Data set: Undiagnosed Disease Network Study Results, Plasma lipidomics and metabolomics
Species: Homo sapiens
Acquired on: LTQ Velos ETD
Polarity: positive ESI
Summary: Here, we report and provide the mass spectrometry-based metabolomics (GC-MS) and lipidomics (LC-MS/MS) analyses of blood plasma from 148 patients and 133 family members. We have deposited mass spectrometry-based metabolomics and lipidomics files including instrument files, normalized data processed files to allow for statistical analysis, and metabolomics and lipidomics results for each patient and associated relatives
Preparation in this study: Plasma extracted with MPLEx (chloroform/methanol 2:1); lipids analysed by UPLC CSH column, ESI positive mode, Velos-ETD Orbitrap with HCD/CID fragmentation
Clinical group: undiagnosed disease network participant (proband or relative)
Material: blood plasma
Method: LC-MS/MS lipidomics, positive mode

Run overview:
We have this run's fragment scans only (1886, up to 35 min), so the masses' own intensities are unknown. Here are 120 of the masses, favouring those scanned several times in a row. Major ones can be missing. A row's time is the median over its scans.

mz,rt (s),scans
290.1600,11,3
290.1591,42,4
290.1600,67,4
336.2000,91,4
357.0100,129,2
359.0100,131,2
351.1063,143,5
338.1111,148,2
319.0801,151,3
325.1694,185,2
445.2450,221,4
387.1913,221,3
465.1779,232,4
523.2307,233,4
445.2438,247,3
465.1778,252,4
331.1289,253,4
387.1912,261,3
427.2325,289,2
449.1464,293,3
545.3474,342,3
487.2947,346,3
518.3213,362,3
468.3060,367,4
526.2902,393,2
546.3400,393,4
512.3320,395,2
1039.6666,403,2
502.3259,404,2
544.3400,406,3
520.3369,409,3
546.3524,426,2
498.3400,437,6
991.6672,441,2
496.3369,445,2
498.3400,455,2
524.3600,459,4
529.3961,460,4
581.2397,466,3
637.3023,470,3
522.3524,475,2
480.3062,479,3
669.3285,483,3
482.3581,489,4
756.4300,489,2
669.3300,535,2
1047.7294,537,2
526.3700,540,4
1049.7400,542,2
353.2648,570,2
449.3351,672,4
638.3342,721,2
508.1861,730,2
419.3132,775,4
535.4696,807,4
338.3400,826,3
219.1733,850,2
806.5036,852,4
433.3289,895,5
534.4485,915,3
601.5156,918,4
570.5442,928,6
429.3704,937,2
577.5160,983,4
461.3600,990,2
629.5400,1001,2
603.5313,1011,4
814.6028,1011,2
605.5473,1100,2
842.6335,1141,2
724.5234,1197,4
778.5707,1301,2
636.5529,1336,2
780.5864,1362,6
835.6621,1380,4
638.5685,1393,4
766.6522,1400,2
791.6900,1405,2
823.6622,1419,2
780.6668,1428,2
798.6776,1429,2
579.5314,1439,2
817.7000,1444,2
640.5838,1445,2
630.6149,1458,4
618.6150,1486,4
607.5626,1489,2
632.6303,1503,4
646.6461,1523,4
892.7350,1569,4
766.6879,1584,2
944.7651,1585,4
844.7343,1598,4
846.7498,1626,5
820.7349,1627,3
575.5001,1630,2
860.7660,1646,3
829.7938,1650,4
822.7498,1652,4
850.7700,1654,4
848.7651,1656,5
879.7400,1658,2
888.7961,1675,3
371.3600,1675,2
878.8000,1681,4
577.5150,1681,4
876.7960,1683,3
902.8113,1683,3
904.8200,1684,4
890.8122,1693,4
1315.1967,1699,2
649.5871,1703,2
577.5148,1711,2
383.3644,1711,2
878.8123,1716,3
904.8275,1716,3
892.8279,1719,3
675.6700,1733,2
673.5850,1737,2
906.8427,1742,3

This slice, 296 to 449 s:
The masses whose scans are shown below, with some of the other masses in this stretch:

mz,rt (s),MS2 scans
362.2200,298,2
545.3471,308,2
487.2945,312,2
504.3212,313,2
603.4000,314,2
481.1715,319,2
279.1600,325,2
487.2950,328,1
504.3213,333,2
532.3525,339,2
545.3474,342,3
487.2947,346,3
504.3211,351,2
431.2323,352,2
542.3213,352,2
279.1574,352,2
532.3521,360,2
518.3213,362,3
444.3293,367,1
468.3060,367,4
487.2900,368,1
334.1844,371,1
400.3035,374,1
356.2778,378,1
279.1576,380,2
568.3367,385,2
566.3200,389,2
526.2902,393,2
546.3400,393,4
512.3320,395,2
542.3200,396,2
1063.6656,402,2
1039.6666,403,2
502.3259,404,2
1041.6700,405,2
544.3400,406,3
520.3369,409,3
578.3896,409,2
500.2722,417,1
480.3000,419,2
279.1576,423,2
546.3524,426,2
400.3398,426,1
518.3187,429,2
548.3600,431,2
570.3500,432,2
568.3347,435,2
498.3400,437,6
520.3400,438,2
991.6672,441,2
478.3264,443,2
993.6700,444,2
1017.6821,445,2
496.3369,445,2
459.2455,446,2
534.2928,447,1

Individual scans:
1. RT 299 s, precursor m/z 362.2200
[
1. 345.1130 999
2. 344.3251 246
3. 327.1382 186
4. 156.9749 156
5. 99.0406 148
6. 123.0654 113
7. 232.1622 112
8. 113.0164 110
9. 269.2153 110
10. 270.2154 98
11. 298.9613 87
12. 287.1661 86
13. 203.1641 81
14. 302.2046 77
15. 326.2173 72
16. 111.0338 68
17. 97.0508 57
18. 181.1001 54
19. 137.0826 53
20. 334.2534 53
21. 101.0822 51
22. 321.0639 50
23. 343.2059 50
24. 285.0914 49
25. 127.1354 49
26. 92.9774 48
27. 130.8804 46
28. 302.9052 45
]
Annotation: Low-mass fragments fit 101.0822 C3H9N4+, 97.0508 C3H5N4+.

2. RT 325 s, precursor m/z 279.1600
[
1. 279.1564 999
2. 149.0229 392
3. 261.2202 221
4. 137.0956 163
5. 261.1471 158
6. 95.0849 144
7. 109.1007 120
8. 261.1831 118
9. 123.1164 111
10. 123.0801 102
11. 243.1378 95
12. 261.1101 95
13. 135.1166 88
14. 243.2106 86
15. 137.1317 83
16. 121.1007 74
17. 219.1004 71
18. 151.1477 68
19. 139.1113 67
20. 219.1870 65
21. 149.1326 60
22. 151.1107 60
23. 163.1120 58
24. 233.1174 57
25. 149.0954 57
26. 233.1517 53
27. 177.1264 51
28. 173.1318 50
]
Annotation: Low-mass fragments fit 173.1318 C13H17+, 151.1477 C11H19+, 149.0954 C10H13O+, 139.1113 C9H15O+, 137.1317 C10H17+, 137.0956 C9H13O+, 135.1166 C10H15+, 123.1164 C9H15+, 123.0801 C8H11O+, 121.1007 C9H13+, 109.1007 C8H13+, 95.0849 C7H11+.

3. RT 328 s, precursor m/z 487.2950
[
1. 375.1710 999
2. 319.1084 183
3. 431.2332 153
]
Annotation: [M+H]+ of C29H43O4P; best candidate, uncertain: CC(C)(C)c1cc2c(c(C(C)(C)C)c1)OP(=O)(O)Oc1c(cc(C(C)(C)C)cc1C(C)(C)C)C2. Class: Organic phosphoric acids and derivatives.
Peak formulas, by exact mass:
  319.1084 C17H20O4P+ (C12H24 lost)
  375.1710 C21H28O4P+ (C8H16 lost)
  431.2332 C25H36O4P+ (C4H8 lost)
Structure candidates for C29H43O4P [M+H]+, most likely first:
  CC(C)(C)c1cc2c(c(C(C)(C)C)c1)OP(=O)(O)Oc1c(cc(C(C)(C)C)cc1C(C)(C)C)C2 (54%)
  CC(C)(C)c1ccc2c(C(C)(C)C)c1Cc1c(C(C)(C)C)ccc(c1C(C)(C)C)OP(=O)(O)O2 (4%)
  COP1(=O)Oc2c(cc(C(C)(C)C)cc2C(C)(C)C)-c2cc(C(C)(C)C)cc(C(C)(C)C)c2O1 (4%)
  CC(C)(C)c1cc2c(c(C(C)(C)C)c1)Cc1c(cc(C(C)(C)C)cc1C(C)(C)C)OP(=O)(O)O2 (4%)
  not listed (34%)

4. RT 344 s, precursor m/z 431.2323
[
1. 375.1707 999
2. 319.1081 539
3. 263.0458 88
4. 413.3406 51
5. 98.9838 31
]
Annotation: Neutral losses: C4H8 to 375.1707. Candidate ion formulas, none certain: C25H36O4P+ 0.35.

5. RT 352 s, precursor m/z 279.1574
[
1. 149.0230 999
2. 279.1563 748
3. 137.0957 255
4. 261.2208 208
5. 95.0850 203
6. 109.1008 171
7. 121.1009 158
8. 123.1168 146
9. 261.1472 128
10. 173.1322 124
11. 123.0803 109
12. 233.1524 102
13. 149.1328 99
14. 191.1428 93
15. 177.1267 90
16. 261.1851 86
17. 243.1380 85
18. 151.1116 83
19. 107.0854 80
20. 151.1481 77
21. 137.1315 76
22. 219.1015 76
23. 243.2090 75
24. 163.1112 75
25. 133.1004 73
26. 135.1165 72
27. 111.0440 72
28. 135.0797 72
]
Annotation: C16H23O4+; most likely C16H22O4 as [M+H]+. No structure assigned. Class: Benzene and substituted derivatives.
Peak formulas, by exact mass:
  95.0850 C7H11+ (C9H12O4 lost)
  107.0854 C8H11+ (C8H12O4 lost)
  109.1008 C8H13+ (C8H10O4 lost)
  111.0440 C6H7O2+ (C10H16O2 lost)
  121.1009 C9H13+ (C7H10O4 lost)
  123.0803 C8H11O+ (C8H12O3 lost)
  123.1168 C9H15+ (C7H8O4 lost)
  133.1004 C10H13+ (C6H10O4 lost)
  135.0797 C9H11O+ (C7H12O3 lost)
  135.1165 C10H15+ (C6H8O4 lost)
  137.0957 C9H13O+ (C7H10O3 lost)
  137.1315 C10H17+ (C6H6O4 lost)
  149.0230 C8H5O3+ (C8H18O lost)
  149.1328 C11H17+ (C5H6O4 lost)
  151.1116 C10H15O+ (C6H8O3 lost)
  151.1481 C11H19+ (C5H4O4 lost)
  163.1112 C11H15O+ (C5H8O3 lost)
  173.1322 C13H17+ (C3H6O4 lost)
  177.1267 C12H17O+ (C4H6O3 lost)
  191.1428 C13H19O+ (C3H4O3 lost)
  219.1015 C13H15O3+ (C3H8O lost)
  233.1524 C15H21O2+ (CH2O2 lost)
  243.1380 C16H19O2+ (2 H2O lost)
  261.1472 C16H21O3+ (H2O lost)
  279.1563 precursor
Structure candidates for C16H22O4 [M+H]+, most likely first:
  Dibutyl phthalate, CCCCOC(=O)c1ccccc1C(=O)OCCCC (13%)
  Octyl hydrogen phthalate, CCCCCCCCOC(=O)c1ccccc1C(=O)O (4%)
  not listed (83%)

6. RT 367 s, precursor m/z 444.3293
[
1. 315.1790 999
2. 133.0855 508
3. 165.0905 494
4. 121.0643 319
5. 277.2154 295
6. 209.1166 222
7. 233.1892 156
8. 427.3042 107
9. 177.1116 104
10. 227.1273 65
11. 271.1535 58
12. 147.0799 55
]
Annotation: [M+NH4]+ of C24H42O6, probably CC(C)(C)CC(C)(C)c1ccc(OCCOCCOCCOCCOCCO)cc1. Class: Benzene and substituted derivatives.
Peak formulas, by exact mass:
  121.0643 C8H9O+
  147.0799 C10H11O+
  165.0905 C10H13O2+
  209.1166 C12H17O3+
  227.1273 C12H19O4+
  233.1892 C16H25O+ (piece *CCOc1ccc(C(C)(C)CC(C)(C)C)cc1)
  271.1535 C14H23O5+ (C10H23NO lost)
  315.1790 C16H27O6+ (piece *c1ccc(OCCOCCOCCOCCOCCO)cc1)
  427.3042 C24H43O6+ (NH3 lost)
Structure candidates for C24H42O6 [M+NH4]+, most likely first:
  CC(C)(C)CC(C)(C)c1ccc(OCCOCCOCCOCCOCCO)cc1 (71%)
  CCCCCC(C)(C)c1ccc(OCCOCCOCCOCCOCCO)cc1 (4%)
  not listed (25%)

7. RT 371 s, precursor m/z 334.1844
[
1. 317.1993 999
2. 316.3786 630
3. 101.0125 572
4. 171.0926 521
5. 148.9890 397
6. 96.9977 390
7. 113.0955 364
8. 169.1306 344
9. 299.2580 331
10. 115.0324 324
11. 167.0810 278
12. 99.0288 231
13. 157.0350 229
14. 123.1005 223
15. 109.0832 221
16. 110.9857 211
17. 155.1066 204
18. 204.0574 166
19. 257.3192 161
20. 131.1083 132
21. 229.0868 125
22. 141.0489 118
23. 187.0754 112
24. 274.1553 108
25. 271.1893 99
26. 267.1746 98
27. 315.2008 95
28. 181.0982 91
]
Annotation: The ion is C15H28NO7+. A better scan would help confirm this. Some main peaks are unassigned, so the spectrum may be mixed.

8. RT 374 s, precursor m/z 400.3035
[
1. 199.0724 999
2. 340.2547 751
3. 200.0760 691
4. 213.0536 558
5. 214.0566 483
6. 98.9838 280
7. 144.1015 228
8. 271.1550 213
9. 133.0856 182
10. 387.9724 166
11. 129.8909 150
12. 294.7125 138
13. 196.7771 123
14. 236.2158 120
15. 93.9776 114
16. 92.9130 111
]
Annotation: Best ion formula, uncertain: C22H42NO5+. A better scan would help confirm this.

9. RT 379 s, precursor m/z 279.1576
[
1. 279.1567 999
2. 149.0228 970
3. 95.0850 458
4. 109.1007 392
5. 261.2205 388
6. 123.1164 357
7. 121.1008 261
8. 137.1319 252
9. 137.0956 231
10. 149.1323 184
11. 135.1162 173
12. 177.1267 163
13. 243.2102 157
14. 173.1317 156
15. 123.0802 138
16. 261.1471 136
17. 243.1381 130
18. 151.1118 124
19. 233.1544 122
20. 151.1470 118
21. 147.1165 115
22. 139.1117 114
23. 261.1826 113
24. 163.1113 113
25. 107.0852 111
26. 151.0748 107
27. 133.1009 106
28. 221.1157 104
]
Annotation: C16H23O4+; most likely C16H22O4 as [M+H]+. No structure assigned. A better scan would help confirm this.
Peak formulas, by exact mass:
  95.0850 C7H11+ (C9H12O4 lost)
  107.0852 C8H11+ (C8H12O4 lost)
  109.1007 C8H13+ (C8H10O4 lost)
  121.1008 C9H13+ (C7H10O4 lost)
  123.0802 C8H11O+ (C8H12O3 lost)
  123.1164 C9H15+ (C7H8O4 lost)
  133.1009 C10H13+ (C6H10O4 lost)
  135.1162 C10H15+ (C6H8O4 lost)
  137.0956 C9H13O+ (C7H10O3 lost)
  137.1319 C10H17+ (C6H6O4 lost)
  139.1117 C9H15O+ (C7H8O3 lost)
  147.1165 C11H15+ (C5H8O4 lost)
  149.0228 C8H5O3+ (C8H18O lost)
  149.1323 C11H17+ (C5H6O4 lost)
  151.0748 C9H11O2+ (C7H12O2 lost)
  151.1118 C10H15O+ (C6H8O3 lost)
  151.1470 C11H19+ (C5H4O4 lost)
  163.1113 C11H15O+ (C5H8O3 lost)
  173.1317 C13H17+ (C3H6O4 lost)
  177.1267 C12H17O+ (C4H6O3 lost)
  221.1157 C13H17O3+ (C3H6O lost)
  243.1381 C16H19O2+ (2 H2O lost)
  261.1471 C16H21O3+ (H2O lost)
  279.1567 precursor
Structure candidates for C16H22O4 [M+H]+, most likely first:
  Dibutyl phthalate, CCCCOC(=O)c1ccccc1C(=O)OCCCC (14%)
  Octyl hydrogen phthalate, CCCCCCCCOC(=O)c1ccccc1C(=O)O (6%)
  Diisobutyl phthalate, CC(C)COC(=O)c1ccccc1C(=O)OCC(C)C (3%)
  bis(prop-1-ynyl) decanedioate, CC#COC(=O)CCCCCCCCC(=O)OC#CC (3%)
  not listed (74%)

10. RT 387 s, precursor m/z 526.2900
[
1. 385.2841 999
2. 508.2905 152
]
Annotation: Best ion formula, uncertain: C27H45NO7P+. A better scan would help confirm this.

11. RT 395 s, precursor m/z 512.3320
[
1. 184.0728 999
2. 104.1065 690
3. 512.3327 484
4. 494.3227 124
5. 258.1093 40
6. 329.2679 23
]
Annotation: A weak lead: LPC 16:0;O, C24H50NO8P, [M+H]+.
Peak formulas, by exact mass:
  104.1065 C5H14NO+
  184.0728 C5H15NO4P+
  258.1093 C8H21NO6P+
  494.3227 C24H49NO7P+ (H2O lost)
  512.3327 precursor

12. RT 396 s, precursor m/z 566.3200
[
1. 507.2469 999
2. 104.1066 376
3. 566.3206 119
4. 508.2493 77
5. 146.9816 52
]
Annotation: Probably LPC 20:4, C28H50NO7P, as [M+Na]+.
Peak formulas, by exact mass:
  104.1066 C5H14NO+
  146.9816 C2H5NaO4P+
  507.2469 C25H41NaO7P+ (C3H9N lost)
  566.3206 precursor

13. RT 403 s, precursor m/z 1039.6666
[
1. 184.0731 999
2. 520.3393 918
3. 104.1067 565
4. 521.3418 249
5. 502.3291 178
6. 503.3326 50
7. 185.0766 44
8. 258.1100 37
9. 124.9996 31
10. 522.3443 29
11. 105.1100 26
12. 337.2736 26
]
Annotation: Best ion formula, uncertain: C52H101N2O14P2+. Class: Glycerophospholipids.
Peak formulas, by exact mass:
  104.1067 C5H14NO+
  184.0731 C5H15NO4P+

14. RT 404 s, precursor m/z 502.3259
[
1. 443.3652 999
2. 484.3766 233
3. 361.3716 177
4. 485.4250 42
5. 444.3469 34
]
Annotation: Best ion formula, uncertain: C26H49NO6P+. A better scan would help confirm this.

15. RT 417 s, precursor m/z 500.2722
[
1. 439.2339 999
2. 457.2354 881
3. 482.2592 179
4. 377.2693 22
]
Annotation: The ion is C23H44NNaO7P+. A better scan would help confirm this.

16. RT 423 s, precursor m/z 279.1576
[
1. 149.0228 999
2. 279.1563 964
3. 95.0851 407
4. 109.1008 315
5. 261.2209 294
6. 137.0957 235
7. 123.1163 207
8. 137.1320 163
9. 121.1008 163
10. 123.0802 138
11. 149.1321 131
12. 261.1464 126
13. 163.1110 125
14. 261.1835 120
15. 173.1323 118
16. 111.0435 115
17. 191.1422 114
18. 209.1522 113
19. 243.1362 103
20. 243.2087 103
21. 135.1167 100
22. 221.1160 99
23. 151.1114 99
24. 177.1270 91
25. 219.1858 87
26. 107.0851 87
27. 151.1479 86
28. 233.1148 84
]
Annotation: C16H23O4+; most likely C16H22O4 as [M+H]+. No structure assigned. Class: Benzene and substituted derivatives.
Peak formulas, by exact mass:
  95.0851 C7H11+ (C9H12O4 lost)
  107.0851 C8H11+ (C8H12O4 lost)
  109.1008 C8H13+ (C8H10O4 lost)
  111.0435 C6H7O2+ (C10H16O2 lost)
  121.1008 C9H13+ (C7H10O4 lost)
  123.0802 C8H11O+ (C8H12O3 lost)
  123.1163 C9H15+ (C7H8O4 lost)
  135.1167 C10H15+ (C6H8O4 lost)
  137.0957 C9H13O+ (C7H10O3 lost)
  137.1320 C10H17+ (C6H6O4 lost)
  149.0228 C8H5O3+ (C8H18O lost)
  149.1321 C11H17+ (C5H6O4 lost)
  151.1114 C10H15O+ (C6H8O3 lost)
  151.1479 C11H19+ (C5H4O4 lost)
  163.1110 C11H15O+ (C5H8O3 lost)
  173.1323 C13H17+ (C3H6O4 lost)
  177.1270 C12H17O+ (C4H6O3 lost)
  191.1422 C13H19O+ (C3H4O3 lost)
  209.1522 C13H21O2+ (C3H2O2 lost)
  221.1160 C13H17O3+ (C3H6O lost)
  243.1362 C16H19O2+ (2 H2O lost)
  279.1563 precursor
Structure candidates for C16H22O4 [M+H]+, most likely first:
  Dibutyl phthalate, CCCCOC(=O)c1ccccc1C(=O)OCCCC (20%)
  Diisobutyl phthalate, CC(C)COC(=O)c1ccccc1C(=O)OCC(C)C (11%)
  MEHP, CCCCC(CC)COC(=O)c1ccccc1C(=O)O (6%)
  Octyl hydrogen phthalate, CCCCCCCCOC(=O)c1ccccc1C(=O)O (4%)
  not listed (59%)

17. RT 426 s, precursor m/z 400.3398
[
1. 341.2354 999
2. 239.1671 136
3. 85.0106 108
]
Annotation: Best ion formula, uncertain: C23H46NO4+. Some main peaks are unassigned, so the spectrum may be mixed.

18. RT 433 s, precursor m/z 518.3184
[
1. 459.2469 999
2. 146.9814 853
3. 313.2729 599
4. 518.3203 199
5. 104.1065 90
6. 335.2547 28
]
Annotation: A weak lead: LPC 16:0, C24H50NO7P, [M+Na]+.
Peak formulas, by exact mass:
  104.1065 C5H14NO+
  146.9814 C2H5NaO4P+
  313.2729 C19H37O3+
  459.2469 C21H41NaO7P+ (C3H9N lost)
  518.3203 precursor

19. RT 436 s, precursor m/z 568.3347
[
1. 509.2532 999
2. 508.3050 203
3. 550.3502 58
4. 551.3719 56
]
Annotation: Best ion formula, uncertain: C28H52NNaO7P+. A better scan would help confirm this.

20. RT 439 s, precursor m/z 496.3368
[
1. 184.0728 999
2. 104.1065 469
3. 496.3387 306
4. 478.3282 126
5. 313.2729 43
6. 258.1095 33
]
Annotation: LPC 16:0, C24H50NO7P, [M+H]+; lysophosphatidylcholine by its class-specific fragments.
Peak formulas, by exact mass:
  104.1065 C5H14NO+
  184.0728 C5H15NO4P+
  313.2729 C19H37O3+ (C5H14NO4P lost)
  478.3282 C24H49NO6P+ (H2O lost)
  496.3387 precursor

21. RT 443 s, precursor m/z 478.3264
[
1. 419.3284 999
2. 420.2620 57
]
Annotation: Best ion formula, uncertain: C24H49NO6P+.
Peak formulas, by exact mass:
  419.3284 C23H48O4P+ (CHNO2 lost)

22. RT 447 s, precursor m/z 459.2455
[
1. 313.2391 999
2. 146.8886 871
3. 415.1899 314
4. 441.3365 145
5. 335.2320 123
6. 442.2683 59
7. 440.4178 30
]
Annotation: Best ion formula, uncertain: C21H41NaO7P+. A better scan would help confirm this.

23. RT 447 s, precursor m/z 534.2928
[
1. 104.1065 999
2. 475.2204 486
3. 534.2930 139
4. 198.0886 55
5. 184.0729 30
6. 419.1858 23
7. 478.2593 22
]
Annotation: Comes out with scan 20, and the two masses fit one molecule, C24H50NO7P, as [M+H]+ there and [M+K]+ here. A weak lead: LPC 16:0, C24H50NO7P, [M+K]+.
Peak formulas, by exact mass:
  104.1065 C5H14NO+
  475.2204 C21H41KO7P+ (C3H9N lost)
  534.2930 precursor

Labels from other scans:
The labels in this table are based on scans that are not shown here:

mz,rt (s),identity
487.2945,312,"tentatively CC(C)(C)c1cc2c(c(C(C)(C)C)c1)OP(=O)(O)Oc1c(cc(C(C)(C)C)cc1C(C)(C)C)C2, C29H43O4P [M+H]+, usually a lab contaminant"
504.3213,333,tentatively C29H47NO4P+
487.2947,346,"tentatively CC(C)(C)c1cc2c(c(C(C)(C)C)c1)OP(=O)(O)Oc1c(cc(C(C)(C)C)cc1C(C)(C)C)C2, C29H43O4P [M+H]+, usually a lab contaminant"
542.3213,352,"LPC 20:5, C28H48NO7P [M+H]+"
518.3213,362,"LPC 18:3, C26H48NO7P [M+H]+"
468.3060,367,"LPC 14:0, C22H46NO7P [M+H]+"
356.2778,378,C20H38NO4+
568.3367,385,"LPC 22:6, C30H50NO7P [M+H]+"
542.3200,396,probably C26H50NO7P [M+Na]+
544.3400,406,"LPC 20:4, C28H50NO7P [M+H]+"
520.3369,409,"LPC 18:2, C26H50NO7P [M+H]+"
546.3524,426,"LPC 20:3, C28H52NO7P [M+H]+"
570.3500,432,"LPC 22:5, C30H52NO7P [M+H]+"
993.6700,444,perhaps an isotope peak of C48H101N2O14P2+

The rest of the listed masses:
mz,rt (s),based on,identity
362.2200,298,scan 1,no label
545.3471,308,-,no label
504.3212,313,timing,"probably [M+NH4]+ of the molecule that gives 487.2945 (C29H43O4P), usually a lab contaminant"
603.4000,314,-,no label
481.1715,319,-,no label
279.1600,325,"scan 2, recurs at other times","no label (perhaps background, or a peak's tail)"
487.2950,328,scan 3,"tentatively CC(C)(C)c1cc2c(c(C(C)(C)C)c1)OP(=O)(O)Oc1c(cc(C(C)(C)C)cc1C(C)(C)C)C2, C29H43O4P [M+H]+, usually a lab contaminant"
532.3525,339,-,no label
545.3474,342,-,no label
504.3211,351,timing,"probably [M+NH4]+ of the molecule that gives 487.2947 (C29H43O4P), usually a lab contaminant"
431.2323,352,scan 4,no label
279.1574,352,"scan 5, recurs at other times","probably C16H22O4 [M+H]+ (perhaps background, or a peak's tail)"
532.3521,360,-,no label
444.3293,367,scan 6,"likely CC(C)(C)CC(C)(C)c1ccc(OCCOCCOCCOCCOCCO)cc1, C24H42O6 [M+NH4]+, usually a lab contaminant"
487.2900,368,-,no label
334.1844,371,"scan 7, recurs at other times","probably C15H28NO7+ (the spectrum may be mixed) (perhaps background, or a peak's tail)"
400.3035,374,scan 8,tentatively C22H42NO5+
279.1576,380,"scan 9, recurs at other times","probably C16H22O4 [M+H]+ (perhaps background, or a peak's tail)"
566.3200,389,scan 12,"likely LPC 20:4, C28H50NO7P [M+Na]+"
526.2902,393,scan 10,tentatively C27H45NO7P+
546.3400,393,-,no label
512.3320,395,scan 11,"tentatively LPC 16:0;O, C24H50NO8P [M+H]+"
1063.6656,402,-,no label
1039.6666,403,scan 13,tentatively C52H101N2O14P2+
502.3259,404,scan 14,tentatively C26H49NO6P+
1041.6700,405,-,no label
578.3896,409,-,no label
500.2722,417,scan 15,probably C23H44NNaO7P+
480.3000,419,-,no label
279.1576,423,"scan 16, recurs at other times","probably C16H22O4 [M+H]+ (perhaps background, or a peak's tail)"
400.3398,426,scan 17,tentatively C23H46NO4+ (the spectrum may be mixed)
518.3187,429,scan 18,"tentatively LPC 16:0, C24H50NO7P [M+Na]+"
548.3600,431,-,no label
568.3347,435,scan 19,tentatively C28H52NNaO7P+
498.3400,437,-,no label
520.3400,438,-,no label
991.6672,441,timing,probably [2M+H]+ of the molecule that gives 496.3369 (LPC 16:0)
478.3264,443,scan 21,tentatively C24H49NO6P+
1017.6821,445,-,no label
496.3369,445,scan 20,"LPC 16:0, C24H50NO7P [M+H]+"
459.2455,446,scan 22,tentatively C21H41NaO7P+
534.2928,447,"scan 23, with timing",probably [M+K]+ of the molecule that gives 496.3369 (LPC 16:0)

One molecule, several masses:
- At 312 s, 2 masses probably come from one molecule, tentatively CC(C)(C)c1cc2c(c(C(C)(C)C)c1)OP(=O)(O)Oc1c(cc(C(C)(C)C)cc1C(C)(C)C)C2 (C29H43O4P), usually a lab contaminant: 487.2945 [M+H]+ and 504.3212 [M+NH4]+.
- At 346 s, 2 masses probably come from one molecule, tentatively CC(C)(C)c1cc2c(c(C(C)(C)C)c1)OP(=O)(O)Oc1c(cc(C(C)(C)C)cc1C(C)(C)C)C2 (C29H43O4P), usually a lab contaminant: 487.2947 [M+H]+ and 504.3211 [M+NH4]+.
- At 445 s, 3 masses probably come from one molecule, LPC 16:0 (C24H50NO7P): 496.3369 [M+H]+, 534.2928 [M+K]+ and 991.6672 [2M+H]+.